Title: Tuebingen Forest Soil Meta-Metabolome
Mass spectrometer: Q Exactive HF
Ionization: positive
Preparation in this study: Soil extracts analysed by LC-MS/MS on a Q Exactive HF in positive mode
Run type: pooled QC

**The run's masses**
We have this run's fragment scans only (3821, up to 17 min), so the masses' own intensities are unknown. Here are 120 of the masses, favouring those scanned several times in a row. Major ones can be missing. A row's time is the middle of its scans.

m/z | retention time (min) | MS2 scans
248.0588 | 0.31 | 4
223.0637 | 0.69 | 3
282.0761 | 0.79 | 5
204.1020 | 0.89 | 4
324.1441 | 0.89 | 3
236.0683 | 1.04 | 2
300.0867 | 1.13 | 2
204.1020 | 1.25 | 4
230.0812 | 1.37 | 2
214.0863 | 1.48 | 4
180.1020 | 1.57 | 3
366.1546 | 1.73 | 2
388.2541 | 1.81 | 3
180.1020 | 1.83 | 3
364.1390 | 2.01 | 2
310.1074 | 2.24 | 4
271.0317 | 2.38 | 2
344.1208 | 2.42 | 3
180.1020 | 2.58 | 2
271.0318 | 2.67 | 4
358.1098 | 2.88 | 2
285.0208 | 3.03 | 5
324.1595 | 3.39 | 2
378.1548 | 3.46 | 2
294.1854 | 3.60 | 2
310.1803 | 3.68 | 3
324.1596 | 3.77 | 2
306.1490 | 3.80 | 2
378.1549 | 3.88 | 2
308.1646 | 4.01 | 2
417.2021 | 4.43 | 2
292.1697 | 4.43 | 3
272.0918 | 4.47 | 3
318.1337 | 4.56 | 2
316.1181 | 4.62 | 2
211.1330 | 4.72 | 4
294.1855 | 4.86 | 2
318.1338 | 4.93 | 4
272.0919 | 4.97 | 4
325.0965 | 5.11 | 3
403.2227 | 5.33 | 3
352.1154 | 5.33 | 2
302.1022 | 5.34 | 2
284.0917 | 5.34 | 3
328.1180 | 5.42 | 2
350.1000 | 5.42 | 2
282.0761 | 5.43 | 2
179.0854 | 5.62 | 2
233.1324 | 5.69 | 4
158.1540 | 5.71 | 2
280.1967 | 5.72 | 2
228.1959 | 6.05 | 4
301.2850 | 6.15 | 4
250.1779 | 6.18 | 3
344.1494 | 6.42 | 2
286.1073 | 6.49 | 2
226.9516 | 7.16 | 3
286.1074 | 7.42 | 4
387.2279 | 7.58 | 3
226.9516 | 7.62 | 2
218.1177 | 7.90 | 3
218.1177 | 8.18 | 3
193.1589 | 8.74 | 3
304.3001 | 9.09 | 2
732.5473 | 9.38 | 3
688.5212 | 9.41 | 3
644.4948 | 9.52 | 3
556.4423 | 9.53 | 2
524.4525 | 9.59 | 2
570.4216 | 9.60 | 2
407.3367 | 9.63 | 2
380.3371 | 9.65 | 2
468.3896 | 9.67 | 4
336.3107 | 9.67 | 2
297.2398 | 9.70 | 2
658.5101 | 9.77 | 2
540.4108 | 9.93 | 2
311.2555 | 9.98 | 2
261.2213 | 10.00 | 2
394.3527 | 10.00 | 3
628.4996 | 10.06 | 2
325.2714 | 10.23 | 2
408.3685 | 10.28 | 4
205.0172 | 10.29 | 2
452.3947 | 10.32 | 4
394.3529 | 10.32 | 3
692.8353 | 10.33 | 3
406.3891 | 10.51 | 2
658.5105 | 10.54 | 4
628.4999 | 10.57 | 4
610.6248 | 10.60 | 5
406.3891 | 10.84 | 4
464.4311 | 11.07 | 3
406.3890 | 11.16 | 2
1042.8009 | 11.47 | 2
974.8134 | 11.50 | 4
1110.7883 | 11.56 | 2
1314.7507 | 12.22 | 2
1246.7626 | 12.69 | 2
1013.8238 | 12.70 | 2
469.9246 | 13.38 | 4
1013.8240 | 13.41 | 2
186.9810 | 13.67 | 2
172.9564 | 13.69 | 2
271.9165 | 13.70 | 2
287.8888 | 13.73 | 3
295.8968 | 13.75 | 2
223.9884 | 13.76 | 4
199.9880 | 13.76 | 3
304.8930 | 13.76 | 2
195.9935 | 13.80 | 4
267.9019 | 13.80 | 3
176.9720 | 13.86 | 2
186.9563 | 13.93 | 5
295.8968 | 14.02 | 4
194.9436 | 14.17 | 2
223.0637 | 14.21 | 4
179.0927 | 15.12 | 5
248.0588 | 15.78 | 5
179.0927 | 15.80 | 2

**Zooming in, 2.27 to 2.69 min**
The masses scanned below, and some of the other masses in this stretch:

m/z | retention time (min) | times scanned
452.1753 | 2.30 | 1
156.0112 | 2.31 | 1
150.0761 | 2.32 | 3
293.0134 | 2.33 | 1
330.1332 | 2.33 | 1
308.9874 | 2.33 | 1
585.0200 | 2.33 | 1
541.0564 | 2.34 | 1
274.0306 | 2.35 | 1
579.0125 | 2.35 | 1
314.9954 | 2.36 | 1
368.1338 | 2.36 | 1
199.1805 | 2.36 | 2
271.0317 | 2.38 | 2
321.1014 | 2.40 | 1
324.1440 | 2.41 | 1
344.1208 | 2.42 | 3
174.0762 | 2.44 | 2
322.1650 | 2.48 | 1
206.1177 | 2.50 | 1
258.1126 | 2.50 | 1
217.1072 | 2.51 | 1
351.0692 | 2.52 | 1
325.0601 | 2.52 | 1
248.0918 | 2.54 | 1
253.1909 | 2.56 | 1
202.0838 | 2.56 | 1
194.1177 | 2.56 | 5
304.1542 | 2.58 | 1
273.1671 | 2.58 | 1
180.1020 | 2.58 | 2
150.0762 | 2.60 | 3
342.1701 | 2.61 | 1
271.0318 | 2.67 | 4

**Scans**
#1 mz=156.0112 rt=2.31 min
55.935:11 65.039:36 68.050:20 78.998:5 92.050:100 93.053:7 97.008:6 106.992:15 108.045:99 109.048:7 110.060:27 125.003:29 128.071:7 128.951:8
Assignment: [M+H-H2O]+ of C6H7NO3S; best candidate, uncertain: Sulfanilic acid, Nc1ccc(S(=O)(=O)O)cc1. This spectrum alone may not be enough to confirm it. (p = 0.68).
Chance of each structure for C6H7NO3S [M+H-H2O]+:
  Sulfanilic acid, Nc1ccc(S(=O)(=O)O)cc1 0.68
  other 0.32
Fragment ions:
  108.045 = C6H6NO+ loss of OS
  92.050 = C6H6N+ loss of O2S
  68.050 = C4H6N+ loss of C2O2S
  65.039 = C5H5+ loss of CHNO2S

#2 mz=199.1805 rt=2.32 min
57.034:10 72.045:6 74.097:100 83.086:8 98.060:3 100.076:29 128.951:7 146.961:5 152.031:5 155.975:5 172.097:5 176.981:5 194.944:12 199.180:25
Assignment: Ion C11H23N2O+, likely [M+H]+ of C11H22N2O; structure open. (p = 0.95). Class: Organic carbonic acids and derivatives.
Chance of each structure for C11H22N2O [M+H]+:
  3-cyclohexyl-1,1-diethylurea, CCN(CC)C(=O)NC1CCCCC1 0.45
  other 0.55
Fragment ions:
  199.180 = C11H23N2O+ precursor
  100.076 = C5H10NO+ loss of C6H13N
  83.086 = C6H11+ loss of C5H12N2O
  74.097 = C4H12N+ loss of C7H11NO
  72.045 = C3H6NO+ loss of C8H17N
  57.034 = C3H5O+ loss of C8H18N2

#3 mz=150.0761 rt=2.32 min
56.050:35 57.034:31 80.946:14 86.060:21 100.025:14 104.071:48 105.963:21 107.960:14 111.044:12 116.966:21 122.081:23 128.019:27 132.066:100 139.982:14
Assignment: Ion C5H12NO4+, likely [M+H]+ of C5H11NO4; structure open. (p = 0.94).
Fragment ions:
  132.066 = C5H10NO3+ loss of H2O
  122.081 = C4H12NO3+ loss of CO
  104.071 = C4H10NO2+ loss of CH2O2
  86.060 = C4H8NO+ loss of CH2O2 + H2O
  57.034 = C3H5O+ loss of C2H7NO3
  56.050 = C3H6N+ loss of C2H6O4

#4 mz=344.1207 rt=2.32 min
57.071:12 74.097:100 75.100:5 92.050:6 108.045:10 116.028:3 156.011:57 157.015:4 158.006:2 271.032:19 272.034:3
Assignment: By mass alone: 108.045 C6H6NO+, 92.050 C6H6N+. No confident formula. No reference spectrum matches.

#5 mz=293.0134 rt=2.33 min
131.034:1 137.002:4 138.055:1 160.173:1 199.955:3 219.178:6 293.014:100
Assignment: The ion is C9H10N4NaO2S2+. Another ion of the same compound would help confirm this. (p = 0.98).
Fragment ions:
  293.014 = C9H10N4NaO2S2+ precursor
  199.955 = C3H3N3NaO2S2+ loss of C6H7N
  138.055 = C7H8NO2+ loss of C2H2N3NaS2
  131.034 = C4H4N4Na+ loss of C5H6O2S2

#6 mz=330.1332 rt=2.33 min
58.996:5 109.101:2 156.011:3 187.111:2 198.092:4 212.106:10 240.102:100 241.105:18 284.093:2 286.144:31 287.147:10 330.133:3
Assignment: Ion C18H20NO5+, likely [M+H]+ of C18H19NO5; structure open. (p = 0.73).
Fragment ions:
  330.133 = C18H20NO5+ precursor
  286.144 = C17H20NO3+ loss of CO2
  240.102 = C15H14NO2+ loss of C3H6O3
  212.106 = C14H14NO+ loss of C4H6O4

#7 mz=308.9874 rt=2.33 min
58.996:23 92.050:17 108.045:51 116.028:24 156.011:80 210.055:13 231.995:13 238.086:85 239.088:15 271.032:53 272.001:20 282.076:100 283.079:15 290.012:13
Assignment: The ion is C9H10KN4O2S2+. Another ion of the same compound would help confirm this. Much of the strong signal is not assigned to this ion.

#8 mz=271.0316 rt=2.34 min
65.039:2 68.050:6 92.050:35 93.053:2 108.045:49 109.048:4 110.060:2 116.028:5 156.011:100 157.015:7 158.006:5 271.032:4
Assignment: Putatively sulfamethizole (C9H10N4O2S2, [M+H]+): Cc1nnc(NS(=O)(=O)c2ccc(N)cc2)s1.
Fragment ions:
  271.032 = C9H11N4O2S2+ precursor
  156.011 = C6H6NO2S+ from *S(=O)(=O)c1ccc(N)cc1
  116.028 = C3H6N3S+ loss of C6H5NO2S
  110.060 = C6H8NO+ loss of C3H3N3OS2
  108.045 = C6H6NO+ loss of C3H5N3OS2
  92.050 = C6H6N+ from *c1ccc(N)cc1
  65.039 = C5H5+

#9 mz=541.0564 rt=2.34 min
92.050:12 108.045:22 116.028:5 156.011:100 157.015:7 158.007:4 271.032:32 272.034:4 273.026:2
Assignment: Appears at about the same time as scan 8, and together they fit one molecule, C9H10N4O2S2, as [M+H]+ there and [2M+H]+ here. From this scan alone: By mass alone: 108.045 C6H6NO+, 92.050 C6H6N+. No confident formula. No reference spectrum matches.

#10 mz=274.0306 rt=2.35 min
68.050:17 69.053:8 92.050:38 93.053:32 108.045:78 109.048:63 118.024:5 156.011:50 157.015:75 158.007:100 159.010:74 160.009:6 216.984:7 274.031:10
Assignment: By mass alone: 108.045 C6H6NO+. No confident formula. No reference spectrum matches.

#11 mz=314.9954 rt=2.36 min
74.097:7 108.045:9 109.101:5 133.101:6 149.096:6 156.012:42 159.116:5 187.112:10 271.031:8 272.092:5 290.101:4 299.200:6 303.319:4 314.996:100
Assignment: Comes out with scan 8, and together they fit one molecule, C9H10N4O2S2, as [M+H]+ there and [M+2Na-H]+ here. Without that clue: By mass alone: 109.101 C8H13+, 108.045 C6H6NO+, 74.097 C4H12N+. No confident formula. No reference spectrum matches.

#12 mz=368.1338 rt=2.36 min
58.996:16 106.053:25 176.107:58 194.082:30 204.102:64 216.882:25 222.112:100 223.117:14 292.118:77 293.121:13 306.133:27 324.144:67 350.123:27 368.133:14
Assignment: Ion C17H22NO8+, likely [M+H]+ of C17H21NO8; structure open. (p = 0.88).
Fragment ions:
  368.133 = C17H22NO8+ precursor
  350.123 = C17H20NO7+ loss of H2O
  324.144 = C16H22NO6+ loss of CO2
  306.133 = C16H20NO5+ loss of CH2O3
  292.118 = C15H18NO5+ loss of C2H4O3
  222.112 = C12H16NO3+ loss of C5H6O5
  204.102 = C12H14NO2+ loss of C5H8O6
  194.082 = C10H12NO3+ loss of C7H10O5
  176.107 = C11H14NO+ loss of C6H8O7

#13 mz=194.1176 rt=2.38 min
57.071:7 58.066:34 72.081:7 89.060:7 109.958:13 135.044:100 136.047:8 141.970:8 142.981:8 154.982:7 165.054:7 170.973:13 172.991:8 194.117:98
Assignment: The ion is C11H16NO2+. (p = 0.96).
Fragment ions:
  194.117 = C11H16NO2+ precursor
  135.044 = C8H7O2+ loss of C3H9N
  72.081 = C4H10N+ loss of C7H6O2
  58.066 = C3H8N+ loss of C8H8O2
  57.071 = C4H9+ loss of C7H7NO2

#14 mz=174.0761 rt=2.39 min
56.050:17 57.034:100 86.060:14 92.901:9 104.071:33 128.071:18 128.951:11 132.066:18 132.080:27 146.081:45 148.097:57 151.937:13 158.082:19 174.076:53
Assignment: The ion is C7H12NO4+. (p = 0.98).
Fragment ions:
  174.076 = C7H12NO4+ precursor
  146.081 = C6H12NO3+ loss of CO
  132.066 = C5H10NO3+ loss of C2H2O
  128.071 = C6H10NO2+ loss of CH2O2
  104.071 = C4H10NO2+ loss of C3H2O2
  86.060 = C4H8NO+ loss of C3H4O3
  57.034 = C3H5O+ loss of C4H7NO3
  56.050 = C3H6N+ loss of C4H6O4

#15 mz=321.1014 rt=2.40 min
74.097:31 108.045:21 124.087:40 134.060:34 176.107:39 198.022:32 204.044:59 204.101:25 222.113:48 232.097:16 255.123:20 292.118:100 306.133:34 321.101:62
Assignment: Best ion formula, uncertain: C14H17N4O3S+. (p = 0.75). Class: Benzene and substituted derivatives.
Fragment ions:
  321.101 = C14H17N4O3S+ precursor
  232.097 = C13H14NO3+ loss of CH3N3S
  222.113 = C12H16NO3+ loss of C2HN3S
  204.101 = C10H12N4O+•
  204.044 = C6H10N3O3S+ loss of C8H7N
  198.022 = C8H8NO3S+ loss of C6H9N3
  176.107 = C11H14NO+ loss of C3H3N3O2S
  134.060 = C8H8NO+ loss of C6H9N3O2S
  124.087 = C6H10N3+ loss of C8H7NO3S
  108.045 = C6H6NO+
  74.097 = C4H12N+

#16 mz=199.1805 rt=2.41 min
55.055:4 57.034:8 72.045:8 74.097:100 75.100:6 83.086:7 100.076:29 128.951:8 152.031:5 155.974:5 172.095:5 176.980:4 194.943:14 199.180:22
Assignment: Ion C11H23N2O+, likely [M+H]+ of C11H22N2O; structure open. (p = 0.96).
Chance of each structure for C11H22N2O [M+H]+:
  3-cyclohexyl-1,1-diethylurea, CCN(CC)C(=O)NC1CCCCC1 0.45
  other 0.55
Fragment ions:
  199.180 = C11H23N2O+ precursor
  100.076 = C5H10NO+ loss of C6H13N
  83.086 = C6H11+ loss of C5H12N2O
  74.097 = C4H12N+ loss of C7H11NO
  72.045 = C3H6NO+ loss of C8H17N
  57.034 = C3H5O+ loss of C8H18N2

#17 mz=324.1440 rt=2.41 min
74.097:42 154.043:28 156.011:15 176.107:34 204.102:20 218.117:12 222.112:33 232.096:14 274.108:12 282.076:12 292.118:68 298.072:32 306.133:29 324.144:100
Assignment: Ion C16H22NO6+, likely [M+H]+ of C16H21NO6; structure open. (p = 0.80).
Fragment ions:
  324.144 = C16H22NO6+ precursor
  292.118 = C15H18NO5+ loss of CH4O
  274.108 = C15H16NO4+
  232.096 = C13H14NO3+ loss of C3H8O3
  222.112 = C12H16NO3+ loss of C4H6O3
  218.117 = C13H16NO2+ loss of C3H6O4
  204.102 = C12H14NO2+ loss of C4H8O4
  176.107 = C11H14NO+ loss of C5H8O5
  74.097 = C4H12N+

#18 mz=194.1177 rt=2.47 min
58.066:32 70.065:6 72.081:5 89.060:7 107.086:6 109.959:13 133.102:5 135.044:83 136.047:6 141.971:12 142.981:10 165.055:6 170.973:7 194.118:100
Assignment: The ion is C11H16NO2+. (p = 0.96).
Fragment ions:
  194.118 = C11H16NO2+ precursor
  135.044 = C8H7O2+ loss of C3H9N
  133.102 = C10H13+ loss of CH3NO2
  107.086 = C8H11+ loss of C3H5NO2
  72.081 = C4H10N+ loss of C7H6O2
  70.065 = C4H8N+ loss of C7H8O2
  58.066 = C3H8N+ loss of C8H8O2

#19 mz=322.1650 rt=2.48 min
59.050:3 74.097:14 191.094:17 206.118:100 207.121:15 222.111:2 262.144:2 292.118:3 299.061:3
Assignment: Best ion formula, uncertain: C17H24NO5+. (p = 0.68).
Fragment ions:
  206.118 = C12H16NO2+ loss of C5H8O3
  191.094 = C11H13NO2+•
  74.097 = C4H12N+

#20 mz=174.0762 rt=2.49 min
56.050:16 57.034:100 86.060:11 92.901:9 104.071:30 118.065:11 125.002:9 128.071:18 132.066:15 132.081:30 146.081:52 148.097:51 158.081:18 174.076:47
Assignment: The ion is C7H12NO4+. (p = 0.98).
Fragment ions:
  174.076 = C7H12NO4+ precursor
  146.081 = C6H12NO3+ loss of CO
  132.066 = C5H10NO3+ loss of C2H2O
  128.071 = C6H10NO2+ loss of CH2O2
  104.071 = C4H10NO2+ loss of C3H2O2
  86.060 = C4H8NO+ loss of C3H4O3
  57.034 = C3H5O+ loss of C4H7NO3
  56.050 = C3H6N+ loss of C4H6O4

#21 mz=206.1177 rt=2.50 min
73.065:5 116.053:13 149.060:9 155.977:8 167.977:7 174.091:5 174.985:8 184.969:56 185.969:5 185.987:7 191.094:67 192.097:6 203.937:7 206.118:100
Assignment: Best ion formula, uncertain: C12H16NO2+.

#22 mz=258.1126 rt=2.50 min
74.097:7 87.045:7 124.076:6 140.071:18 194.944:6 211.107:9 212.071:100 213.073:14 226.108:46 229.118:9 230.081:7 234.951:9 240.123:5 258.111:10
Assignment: Precursor loses C2H6O to 212.071. By mass alone: 140.071 C7H10NO2+, 124.076 C7H10NO+, 87.045 C4H7O2+, 74.097 C4H12N+. No confident formula. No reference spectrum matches.

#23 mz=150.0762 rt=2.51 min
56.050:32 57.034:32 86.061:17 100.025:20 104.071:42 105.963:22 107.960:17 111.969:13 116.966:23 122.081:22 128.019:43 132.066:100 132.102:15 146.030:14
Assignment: Ion C5H12NO4+, likely [M+H]+ of C5H11NO4; structure open. (p = 0.94).
Fragment ions:
  132.066 = C5H10NO3+ loss of H2O
  122.081 = C4H12NO3+ loss of CO
  104.071 = C4H10NO2+ loss of CH2O2
  86.061 = C4H8NO+ loss of CH2O2 + H2O
  57.034 = C3H5O+ loss of C2H7NO3
  56.050 = C3H6N+ loss of C2H6O4

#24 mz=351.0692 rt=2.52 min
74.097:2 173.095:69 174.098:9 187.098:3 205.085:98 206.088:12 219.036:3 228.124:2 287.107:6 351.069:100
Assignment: No confident formula. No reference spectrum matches.

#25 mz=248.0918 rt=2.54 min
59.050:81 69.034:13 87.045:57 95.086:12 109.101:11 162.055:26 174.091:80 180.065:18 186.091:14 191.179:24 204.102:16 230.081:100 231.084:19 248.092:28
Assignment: Ion C13H14NO4+, likely [M+H]+ of C13H13NO4; structure open. (p = 0.74).
Fragment ions:
  248.092 = C13H14NO4+ precursor
  230.081 = C13H12NO3+ loss of H2O
  204.102 = C12H14NO2+ loss of CO2
  186.091 = C12H12NO+ loss of CH2O3
  180.065 = C9H10NO3+ loss of C4H4O
  174.091 = C11H12NO+ loss of C2H2O3
  162.055 = C9H8NO2+ loss of C4H6O2
  95.086 = C7H11+ loss of C6H3NO4
  87.045 = C4H7O2+ loss of C9H7NO2
  69.034 = C4H5O+ loss of C9H9NO3
  59.050 = C3H7O+ loss of C10H7NO3

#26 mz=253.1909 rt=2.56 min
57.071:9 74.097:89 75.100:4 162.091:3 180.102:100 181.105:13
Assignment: Best ion formula, uncertain: C14H25N2O2+. (p = 0.66).
Fragment ions:
  180.102 = C10H14NO2+ loss of C4H11N
  74.097 = C4H12N+ loss of C10H13NO2
  57.071 = C4H9+ loss of C10H16N2O2

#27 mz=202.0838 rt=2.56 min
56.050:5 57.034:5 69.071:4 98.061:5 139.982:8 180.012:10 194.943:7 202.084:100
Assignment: Best ion formula, uncertain: C10H13NNaO2+. Another ion of the same compound would help confirm this.

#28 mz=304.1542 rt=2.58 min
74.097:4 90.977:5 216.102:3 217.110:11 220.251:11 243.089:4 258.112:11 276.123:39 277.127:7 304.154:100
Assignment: Ion C17H22NO4+, likely [M+H]+ of C17H21NO4; structure open. (p = 0.82).
Fragment ions:
  304.154 = C17H22NO4+ precursor
  276.123 = C15H18NO4+ loss of C2H4
  258.112 = C15H16NO3+ loss of C2H6O
  243.089 = C14H13NO3+•
  217.110 = C13H15NO2+•
  216.102 = C13H14NO2+ loss of C4H8O2
  74.097 = C4H12N+

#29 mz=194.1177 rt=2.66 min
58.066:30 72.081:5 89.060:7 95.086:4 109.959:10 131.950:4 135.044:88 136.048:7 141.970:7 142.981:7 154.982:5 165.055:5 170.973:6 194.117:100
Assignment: The ion is C11H16NO2+. (p = 0.96).
Fragment ions:
  194.117 = C11H16NO2+ precursor
  135.044 = C8H7O2+ loss of C3H9N
  95.086 = C7H11+ loss of C4H5NO2
  72.081 = C4H10N+ loss of C7H6O2
  58.066 = C3H8N+ loss of C8H8O2

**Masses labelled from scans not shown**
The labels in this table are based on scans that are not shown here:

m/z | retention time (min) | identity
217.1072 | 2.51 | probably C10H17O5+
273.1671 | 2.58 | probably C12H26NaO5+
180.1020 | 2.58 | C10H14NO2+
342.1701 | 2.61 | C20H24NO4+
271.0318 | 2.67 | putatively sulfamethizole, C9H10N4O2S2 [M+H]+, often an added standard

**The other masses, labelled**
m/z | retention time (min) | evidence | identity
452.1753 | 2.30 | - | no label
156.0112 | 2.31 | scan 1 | tentatively Sulfanilic acid, C6H7NO3S [M+H-H2O]+, usually a lab contaminant
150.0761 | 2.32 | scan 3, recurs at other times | probably C5H11NO4 [M+H]+ (perhaps background, or a peak's tail)
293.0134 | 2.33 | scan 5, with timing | probably [M+Na]+ of the molecule that gives 271.0317 (putatively sulfamethizole), often an added standard
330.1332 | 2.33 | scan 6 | probably C18H19NO5 [M+H]+
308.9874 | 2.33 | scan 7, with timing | probably [M+K]+ of the molecule that gives 271.0317 (putatively sulfamethizole), often an added standard
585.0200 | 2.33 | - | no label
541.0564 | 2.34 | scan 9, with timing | probably [2M+H]+ of the molecule that gives 271.0317 (putatively sulfamethizole), often an added standard
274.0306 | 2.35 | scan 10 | no label
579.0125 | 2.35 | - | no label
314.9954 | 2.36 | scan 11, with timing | probably [M+2Na-H]+ of the molecule that gives 271.0317 (putatively sulfamethizole), often an added standard
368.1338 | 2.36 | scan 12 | probably C17H21NO8 [M+H]+
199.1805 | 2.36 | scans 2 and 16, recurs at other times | probably C11H22N2O [M+H]+ (perhaps background, or a peak's tail)
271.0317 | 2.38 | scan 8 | putatively sulfamethizole, C9H10N4O2S2 [M+H]+, often an added standard
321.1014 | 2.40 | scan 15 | tentatively C14H17N4O3S+
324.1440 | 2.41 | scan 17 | probably C16H21NO6 [M+H]+
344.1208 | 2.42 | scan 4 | no label
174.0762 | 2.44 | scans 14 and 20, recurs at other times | C7H12NO4+ (perhaps background, or a peak's tail)
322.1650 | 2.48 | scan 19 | tentatively C17H24NO5+
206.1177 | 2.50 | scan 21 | tentatively C12H16NO2+
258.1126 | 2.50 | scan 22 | no label
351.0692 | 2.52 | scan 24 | no label
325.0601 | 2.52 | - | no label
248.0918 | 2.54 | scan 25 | probably C13H13NO4 [M+H]+
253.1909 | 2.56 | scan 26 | tentatively C14H25N2O2+
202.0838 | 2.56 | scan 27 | tentatively C10H13NNaO2+
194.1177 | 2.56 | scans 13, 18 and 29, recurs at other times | C11H16NO2+ (perhaps background, or a peak's tail)
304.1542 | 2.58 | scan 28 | probably C17H21NO4 [M+H]+
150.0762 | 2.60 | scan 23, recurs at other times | probably C5H11NO4 [M+H]+ (perhaps background, or a peak's tail)

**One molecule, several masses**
- At 2.38 min, 5 masses probably come from one molecule, putatively sulfamethizole (C9H10N4O2S2), often an added standard: 271.0317 [M+H]+, 293.0134 [M+Na]+, 308.9874 [M+K]+, 314.9954 [M+2Na-H]+ and 541.0564 [2M+H]+.